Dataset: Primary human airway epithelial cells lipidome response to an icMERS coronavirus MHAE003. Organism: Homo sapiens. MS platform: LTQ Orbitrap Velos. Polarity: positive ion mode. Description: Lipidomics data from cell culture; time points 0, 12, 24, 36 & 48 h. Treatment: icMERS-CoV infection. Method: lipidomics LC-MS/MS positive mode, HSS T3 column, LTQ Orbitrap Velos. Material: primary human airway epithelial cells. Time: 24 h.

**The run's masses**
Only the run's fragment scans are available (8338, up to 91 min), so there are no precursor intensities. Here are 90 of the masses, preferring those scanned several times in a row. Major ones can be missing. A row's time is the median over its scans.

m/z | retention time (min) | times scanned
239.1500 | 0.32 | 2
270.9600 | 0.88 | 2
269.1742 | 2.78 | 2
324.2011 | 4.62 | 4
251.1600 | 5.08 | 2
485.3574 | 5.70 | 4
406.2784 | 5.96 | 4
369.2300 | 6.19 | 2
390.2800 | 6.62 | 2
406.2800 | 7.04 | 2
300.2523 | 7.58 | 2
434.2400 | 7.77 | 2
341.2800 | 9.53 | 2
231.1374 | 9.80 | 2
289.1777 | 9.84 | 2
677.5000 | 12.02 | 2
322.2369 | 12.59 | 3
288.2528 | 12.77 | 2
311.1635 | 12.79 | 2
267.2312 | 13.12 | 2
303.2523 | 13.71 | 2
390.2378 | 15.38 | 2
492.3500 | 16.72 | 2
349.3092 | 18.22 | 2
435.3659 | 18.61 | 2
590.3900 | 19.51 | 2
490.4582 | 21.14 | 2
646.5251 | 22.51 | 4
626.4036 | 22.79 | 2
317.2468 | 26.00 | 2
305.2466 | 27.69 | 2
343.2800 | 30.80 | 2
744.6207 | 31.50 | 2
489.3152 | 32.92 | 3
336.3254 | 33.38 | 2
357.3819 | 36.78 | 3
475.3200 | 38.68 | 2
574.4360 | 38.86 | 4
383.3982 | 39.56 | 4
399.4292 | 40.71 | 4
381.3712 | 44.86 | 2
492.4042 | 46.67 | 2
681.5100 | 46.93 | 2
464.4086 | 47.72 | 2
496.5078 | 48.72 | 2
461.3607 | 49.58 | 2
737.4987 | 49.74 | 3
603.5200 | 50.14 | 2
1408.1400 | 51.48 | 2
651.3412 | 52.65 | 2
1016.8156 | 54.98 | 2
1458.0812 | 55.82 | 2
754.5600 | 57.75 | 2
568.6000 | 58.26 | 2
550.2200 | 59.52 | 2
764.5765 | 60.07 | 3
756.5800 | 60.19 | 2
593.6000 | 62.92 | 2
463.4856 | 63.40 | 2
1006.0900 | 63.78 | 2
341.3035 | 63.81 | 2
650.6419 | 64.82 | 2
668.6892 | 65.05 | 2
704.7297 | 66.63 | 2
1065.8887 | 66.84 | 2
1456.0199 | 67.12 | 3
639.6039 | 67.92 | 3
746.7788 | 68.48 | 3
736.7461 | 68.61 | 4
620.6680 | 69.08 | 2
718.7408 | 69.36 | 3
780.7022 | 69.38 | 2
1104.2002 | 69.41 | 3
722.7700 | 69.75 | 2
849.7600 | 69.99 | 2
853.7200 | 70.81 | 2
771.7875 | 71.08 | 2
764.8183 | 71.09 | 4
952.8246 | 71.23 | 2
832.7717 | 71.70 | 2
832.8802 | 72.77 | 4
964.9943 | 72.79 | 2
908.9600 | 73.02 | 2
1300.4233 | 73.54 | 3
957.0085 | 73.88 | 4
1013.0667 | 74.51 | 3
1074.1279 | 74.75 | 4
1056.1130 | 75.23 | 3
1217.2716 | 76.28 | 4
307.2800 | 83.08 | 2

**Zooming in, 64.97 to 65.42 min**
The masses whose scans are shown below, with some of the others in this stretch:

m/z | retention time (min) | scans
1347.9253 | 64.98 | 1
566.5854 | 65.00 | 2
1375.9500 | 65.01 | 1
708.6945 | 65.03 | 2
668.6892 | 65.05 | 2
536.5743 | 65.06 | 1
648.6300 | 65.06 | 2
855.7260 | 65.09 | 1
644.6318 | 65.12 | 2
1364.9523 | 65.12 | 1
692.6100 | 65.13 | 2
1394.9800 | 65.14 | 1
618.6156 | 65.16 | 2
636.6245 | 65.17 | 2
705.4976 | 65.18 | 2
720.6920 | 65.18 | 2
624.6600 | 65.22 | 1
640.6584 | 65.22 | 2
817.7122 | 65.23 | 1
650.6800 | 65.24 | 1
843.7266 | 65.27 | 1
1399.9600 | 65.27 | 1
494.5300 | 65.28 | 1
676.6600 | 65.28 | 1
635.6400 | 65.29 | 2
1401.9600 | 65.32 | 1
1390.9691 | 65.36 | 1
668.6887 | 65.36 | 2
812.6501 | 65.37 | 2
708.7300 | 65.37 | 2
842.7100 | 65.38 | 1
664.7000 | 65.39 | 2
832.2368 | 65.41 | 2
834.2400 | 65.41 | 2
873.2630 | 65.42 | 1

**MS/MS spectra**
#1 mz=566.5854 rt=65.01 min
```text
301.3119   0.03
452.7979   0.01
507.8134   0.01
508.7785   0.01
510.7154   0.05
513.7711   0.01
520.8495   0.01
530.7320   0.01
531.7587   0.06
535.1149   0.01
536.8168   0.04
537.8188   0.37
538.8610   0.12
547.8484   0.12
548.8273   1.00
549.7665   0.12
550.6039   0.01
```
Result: Composition C37H76NO2+; not identified further. A better scan would help confirm this. Much of the strong signal is not assigned to this ion.

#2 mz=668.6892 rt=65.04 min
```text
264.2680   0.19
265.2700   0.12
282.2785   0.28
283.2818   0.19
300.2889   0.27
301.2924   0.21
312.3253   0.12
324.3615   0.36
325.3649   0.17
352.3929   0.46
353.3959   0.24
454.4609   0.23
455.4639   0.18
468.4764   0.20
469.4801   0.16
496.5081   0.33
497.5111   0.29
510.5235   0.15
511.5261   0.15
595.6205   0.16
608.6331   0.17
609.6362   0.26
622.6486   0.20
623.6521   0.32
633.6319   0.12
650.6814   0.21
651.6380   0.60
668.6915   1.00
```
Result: Precursor loses H2O to 650.6814, C2H6O to 622.6486.

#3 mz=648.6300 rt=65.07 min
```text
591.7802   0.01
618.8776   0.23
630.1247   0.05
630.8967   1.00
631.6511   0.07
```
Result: Composition C42H82NO3+; not identified further. A better scan would help confirm this. Much of the strong signal is not assigned to this ion.

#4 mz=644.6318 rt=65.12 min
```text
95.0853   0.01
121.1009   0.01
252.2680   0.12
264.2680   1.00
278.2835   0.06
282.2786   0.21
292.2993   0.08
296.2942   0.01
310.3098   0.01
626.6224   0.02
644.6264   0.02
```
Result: Fragments are those of a ceramide. Mass fits Cer 18:1;O2/25:1, C43H83NO3, as [M+H-H2O]+. Double-bond positions are not determined.
Peak assignments: 644.6264 = C43H82NO2+ (precursor) | 292.2993 = C20H38N+ | 282.2786 = C18H36NO+ | 278.2835 = C19H36N+ | 264.2680 = C18H34N+ | 252.2680 = C17H34N+

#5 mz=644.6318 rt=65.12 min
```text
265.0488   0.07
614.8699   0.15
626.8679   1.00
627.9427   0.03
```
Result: Composition C43H82NO2+; not identified further. A better scan would help confirm this. Much of the strong signal is not assigned to this ion.

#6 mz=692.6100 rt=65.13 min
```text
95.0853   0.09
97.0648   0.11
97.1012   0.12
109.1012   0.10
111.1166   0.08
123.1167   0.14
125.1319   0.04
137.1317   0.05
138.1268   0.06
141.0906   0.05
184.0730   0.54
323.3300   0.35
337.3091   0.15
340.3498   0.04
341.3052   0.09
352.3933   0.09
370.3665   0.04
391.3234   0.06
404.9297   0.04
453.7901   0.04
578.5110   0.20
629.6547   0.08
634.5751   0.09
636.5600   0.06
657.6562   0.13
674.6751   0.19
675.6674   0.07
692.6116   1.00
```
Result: Fragments with one fitting formula: 138.1268 C9H16N+, 137.1317 C10H17+, 125.1319 C9H17+, 123.1167 C9H15+, 111.1166 C8H15+, 109.1012 C8H13+, 97.1012 C7H13+, 95.0853 C7H11+.

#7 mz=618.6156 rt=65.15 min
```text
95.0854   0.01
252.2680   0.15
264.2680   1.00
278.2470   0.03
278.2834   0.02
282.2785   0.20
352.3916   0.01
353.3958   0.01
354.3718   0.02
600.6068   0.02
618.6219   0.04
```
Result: [M+H-H2O]+ of Cer 18:1;O2/23:0, C41H81NO3 (rule-based lipid annotation). Double-bond positions are not determined.
Peak assignments: 618.6219 = C41H80NO2+ (precursor) | 282.2785 = C18H36NO+ | 264.2680 = C18H34N+ | 252.2680 = C17H34N+

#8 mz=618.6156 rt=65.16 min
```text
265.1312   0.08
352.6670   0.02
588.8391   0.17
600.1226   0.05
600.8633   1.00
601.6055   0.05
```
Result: Composition C41H80NO2+; not identified further. A better scan would help confirm this. Much of the strong signal is not assigned to this ion.

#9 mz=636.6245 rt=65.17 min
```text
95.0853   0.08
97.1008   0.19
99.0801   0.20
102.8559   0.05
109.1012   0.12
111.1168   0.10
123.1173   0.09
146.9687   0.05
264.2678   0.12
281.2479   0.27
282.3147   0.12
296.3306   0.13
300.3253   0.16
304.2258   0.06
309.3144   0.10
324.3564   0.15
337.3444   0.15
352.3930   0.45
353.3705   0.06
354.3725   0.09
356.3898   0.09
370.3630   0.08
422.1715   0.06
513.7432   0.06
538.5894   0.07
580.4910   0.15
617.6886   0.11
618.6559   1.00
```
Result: Tentative composition C41H82NO3+. A better scan would help confirm this. Confidence 0.78.
Peak assignments: 538.5894 = C36H76NO+ loss of C5H6O2 | 356.3898 = C23H50NO+ | 354.3725 = C23H48NO+ | 352.3930 = C24H50N+ | 337.3444 = C23H45O+ | 309.3144 = C21H41O+ | 300.3253 = C19H42NO+ | 296.3306 = C20H42N+ | 282.3147 = C19H40N+ | 281.2479 = C18H33O2+ | 264.2678 = C18H34N+ | 123.1173 = C9H15+ | 111.1168 = C8H15+ | 109.1012 = C8H13+ | 99.0801 = C6H11O+ | 97.1008 = C7H13+ | 95.0853 = C7H11+

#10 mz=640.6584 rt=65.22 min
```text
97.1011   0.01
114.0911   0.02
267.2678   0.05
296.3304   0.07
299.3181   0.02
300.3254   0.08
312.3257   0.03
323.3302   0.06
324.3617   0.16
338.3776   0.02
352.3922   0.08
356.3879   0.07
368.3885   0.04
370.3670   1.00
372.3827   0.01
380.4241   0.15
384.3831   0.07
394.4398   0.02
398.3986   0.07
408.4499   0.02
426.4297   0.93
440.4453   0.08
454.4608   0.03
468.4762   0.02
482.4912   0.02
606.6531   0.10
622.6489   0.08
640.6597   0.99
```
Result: Tentative composition C41H86NO3+. Confidence 0.81.
Peak assignments: 640.6597 = C41H86NO3+ (precursor) | 622.6489 = C41H84NO2+ loss of H2O | 440.4453 = C28H58NO2+ | 426.4297 = C27H56NO2+ | 398.3986 = C25H52NO2+ | 384.3831 = C24H50NO2+ | 380.4241 = C26H54N+ | 370.3670 = C23H48NO2+ | 356.3879 = C23H50NO+ | 352.3922 = C24H50N+ | 324.3617 = C22H46N+ | 323.3302 = C22H43O+ | 300.3254 = C19H42NO+ | 296.3304 = C20H42N+ | 267.2678 = C18H35O+

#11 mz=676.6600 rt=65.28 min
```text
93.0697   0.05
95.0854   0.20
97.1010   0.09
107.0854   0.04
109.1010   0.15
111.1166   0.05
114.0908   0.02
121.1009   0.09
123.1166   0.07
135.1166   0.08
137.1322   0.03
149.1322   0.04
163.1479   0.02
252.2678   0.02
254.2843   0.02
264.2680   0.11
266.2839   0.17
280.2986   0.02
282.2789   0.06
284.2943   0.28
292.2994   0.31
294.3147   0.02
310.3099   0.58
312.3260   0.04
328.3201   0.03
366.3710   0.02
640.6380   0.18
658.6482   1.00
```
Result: Likely formula C44H85NO3 ([M+H]+, ion C44H86NO3+). Confidence 0.98. Class: Sphingolipids.
Peak assignments: 658.6482 = C44H84NO2+ loss of H2O | 640.6380 = C44H82NO+ loss of 2 H2O | 312.3260 = C20H42NO+ | 310.3099 = C20H40NO+ | 292.2994 = C20H38N+ | 284.2943 = C18H38NO+ | 282.2789 = C18H36NO+ | 266.2839 = C18H36N+ | 264.2680 = C18H34N+ | 149.1322 = C11H17+ | 135.1166 = C10H15+ | 123.1166 = C9H15+ | 121.1009 = C9H13+ | 111.1166 = C8H15+ | 109.1010 = C8H13+ | 107.0854 = C8H11+ | 97.1010 = C7H13+ | 95.0854 = C7H11+ | 93.0697 = C7H9+

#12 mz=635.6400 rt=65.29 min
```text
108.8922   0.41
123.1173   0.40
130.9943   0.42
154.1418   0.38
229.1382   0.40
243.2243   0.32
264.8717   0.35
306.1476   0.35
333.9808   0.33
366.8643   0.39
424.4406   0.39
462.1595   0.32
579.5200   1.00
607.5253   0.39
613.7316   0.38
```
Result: Tentative composition C41H83N2O2+. Another ion of the same compound would help confirm this.

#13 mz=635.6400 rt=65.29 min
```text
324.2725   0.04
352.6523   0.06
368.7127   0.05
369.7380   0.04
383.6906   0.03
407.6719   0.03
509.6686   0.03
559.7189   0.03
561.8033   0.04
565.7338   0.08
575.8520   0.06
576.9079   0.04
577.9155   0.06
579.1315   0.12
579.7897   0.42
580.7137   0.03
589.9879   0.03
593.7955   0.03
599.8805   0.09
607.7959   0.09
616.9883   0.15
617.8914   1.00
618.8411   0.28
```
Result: Tentative composition C41H83N2O2+. Another ion of the same compound would help confirm this.

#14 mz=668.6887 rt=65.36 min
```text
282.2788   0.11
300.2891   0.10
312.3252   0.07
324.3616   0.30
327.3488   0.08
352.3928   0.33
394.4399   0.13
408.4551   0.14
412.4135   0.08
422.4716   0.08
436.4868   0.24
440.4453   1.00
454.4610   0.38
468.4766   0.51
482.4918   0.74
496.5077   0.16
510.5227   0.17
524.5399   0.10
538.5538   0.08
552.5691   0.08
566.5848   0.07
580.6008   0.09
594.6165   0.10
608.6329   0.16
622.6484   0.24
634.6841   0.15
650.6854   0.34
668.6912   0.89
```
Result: Tentative composition C43H90NO3+. Confidence 0.63.
Peak assignments: 668.6912 = C43H90NO3+ (precursor) | 622.6484 = C41H84NO2+ loss of C2H6O | 608.6329 = C40H82NO2+ loss of C3H8O | 594.6165 = C39H80NO2+ loss of C4H10O | 580.6008 = C38H78NO2+ loss of C5H12O | 566.5848 = C37H76NO2+ | 552.5691 = C36H74NO2+ | 538.5538 = C35H72NO2+ | 524.5399 = C34H70NO2+ | 510.5227 = C33H68NO2+ | 496.5077 = C32H66NO2+ | 482.4918 = C31H64NO2+ | 468.4766 = C30H62NO2+ | 454.4610 = C29H60NO2+ | 440.4453 = C28H58NO2+ | 436.4868 = C30H62N+ | 422.4716 = C29H60N+ | 412.4135 = C26H54NO2+ | 408.4551 = C28H58N+ | 394.4399 = C27H56N+ | 352.3928 = C24H50N+ | 324.3616 = C22H46N+ | 312.3252 = C20H42NO+ | 300.2891 = C18H38NO2+ | 282.2788 = C18H36NO+

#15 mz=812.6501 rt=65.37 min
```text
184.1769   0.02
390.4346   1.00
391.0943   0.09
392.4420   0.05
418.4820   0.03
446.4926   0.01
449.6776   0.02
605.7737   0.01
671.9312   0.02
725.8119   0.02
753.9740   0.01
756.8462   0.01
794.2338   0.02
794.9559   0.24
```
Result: Composition C47H91NO7P+; not identified further. A better scan would help confirm this. Much of the strong signal is not assigned to this ion.

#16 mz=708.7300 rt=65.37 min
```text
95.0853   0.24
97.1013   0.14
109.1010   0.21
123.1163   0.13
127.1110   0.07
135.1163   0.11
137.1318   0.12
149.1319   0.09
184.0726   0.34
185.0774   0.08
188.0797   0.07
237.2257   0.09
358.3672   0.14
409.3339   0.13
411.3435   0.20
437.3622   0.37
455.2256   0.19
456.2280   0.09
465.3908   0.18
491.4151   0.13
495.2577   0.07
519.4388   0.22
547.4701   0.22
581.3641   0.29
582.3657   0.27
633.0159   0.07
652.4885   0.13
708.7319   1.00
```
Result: Fragments with one fitting formula: 149.1319 C11H17+, 137.1318 C10H17+, 135.1163 C10H15+, 123.1163 C9H15+, 109.1010 C8H13+, 97.1013 C7H13+, 95.0853 C7H11+.

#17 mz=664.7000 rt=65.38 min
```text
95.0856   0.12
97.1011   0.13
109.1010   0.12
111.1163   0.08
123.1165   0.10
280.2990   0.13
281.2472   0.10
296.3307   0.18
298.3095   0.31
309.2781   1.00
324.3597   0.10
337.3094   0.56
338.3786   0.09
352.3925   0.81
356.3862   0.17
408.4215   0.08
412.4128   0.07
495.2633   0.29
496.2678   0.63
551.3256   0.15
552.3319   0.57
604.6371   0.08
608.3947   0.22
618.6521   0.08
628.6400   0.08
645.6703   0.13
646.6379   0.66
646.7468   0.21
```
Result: Likely inorganic or metal-containing ion. A better scan would help confirm this. Confidence 0.76.

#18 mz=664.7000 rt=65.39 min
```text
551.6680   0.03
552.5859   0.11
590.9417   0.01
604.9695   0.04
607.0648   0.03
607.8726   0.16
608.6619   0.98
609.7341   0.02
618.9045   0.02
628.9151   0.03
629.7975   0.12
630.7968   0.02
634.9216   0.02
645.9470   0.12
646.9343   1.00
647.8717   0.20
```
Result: Likely inorganic or metal-containing ion. A better scan would help confirm this. Confidence 0.76.

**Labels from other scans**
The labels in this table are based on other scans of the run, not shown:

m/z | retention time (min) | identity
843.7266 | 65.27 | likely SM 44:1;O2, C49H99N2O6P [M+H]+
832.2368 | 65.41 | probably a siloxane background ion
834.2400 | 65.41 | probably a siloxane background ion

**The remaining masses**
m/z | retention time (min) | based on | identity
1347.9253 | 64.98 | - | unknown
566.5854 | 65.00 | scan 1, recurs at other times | probably C37H76NO2+ (the spectrum may be mixed) (perhaps background, or a peak's tail)
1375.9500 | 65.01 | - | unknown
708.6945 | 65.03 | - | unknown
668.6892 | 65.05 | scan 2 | unknown
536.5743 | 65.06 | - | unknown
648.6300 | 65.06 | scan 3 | probably C42H82NO3+ (the spectrum may be mixed)
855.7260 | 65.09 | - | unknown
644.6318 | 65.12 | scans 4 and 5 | Cer 18:1;O2/25:1, C43H83NO3 [M+H-H2O]+
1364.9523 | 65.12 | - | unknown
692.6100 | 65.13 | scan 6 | unknown
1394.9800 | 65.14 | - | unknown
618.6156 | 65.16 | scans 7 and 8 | Cer 18:1;O2/23:0, C41H81NO3 [M+H-H2O]+
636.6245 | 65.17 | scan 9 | tentatively C41H82NO3+
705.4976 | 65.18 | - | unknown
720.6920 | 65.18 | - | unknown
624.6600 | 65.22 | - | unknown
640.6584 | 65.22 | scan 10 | tentatively C41H86NO3+
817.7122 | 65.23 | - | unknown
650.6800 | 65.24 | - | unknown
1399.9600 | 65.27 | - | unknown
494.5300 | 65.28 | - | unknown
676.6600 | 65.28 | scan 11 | probably C44H85NO3 [M+H]+
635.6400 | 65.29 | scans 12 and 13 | tentatively C41H83N2O2+
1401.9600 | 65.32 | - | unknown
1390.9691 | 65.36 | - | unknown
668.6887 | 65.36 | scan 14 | tentatively C43H90NO3+
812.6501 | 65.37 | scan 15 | probably C47H91NO7P+ (the spectrum may be mixed)
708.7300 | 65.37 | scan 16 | unknown
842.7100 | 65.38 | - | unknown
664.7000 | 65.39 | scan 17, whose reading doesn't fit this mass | unknown
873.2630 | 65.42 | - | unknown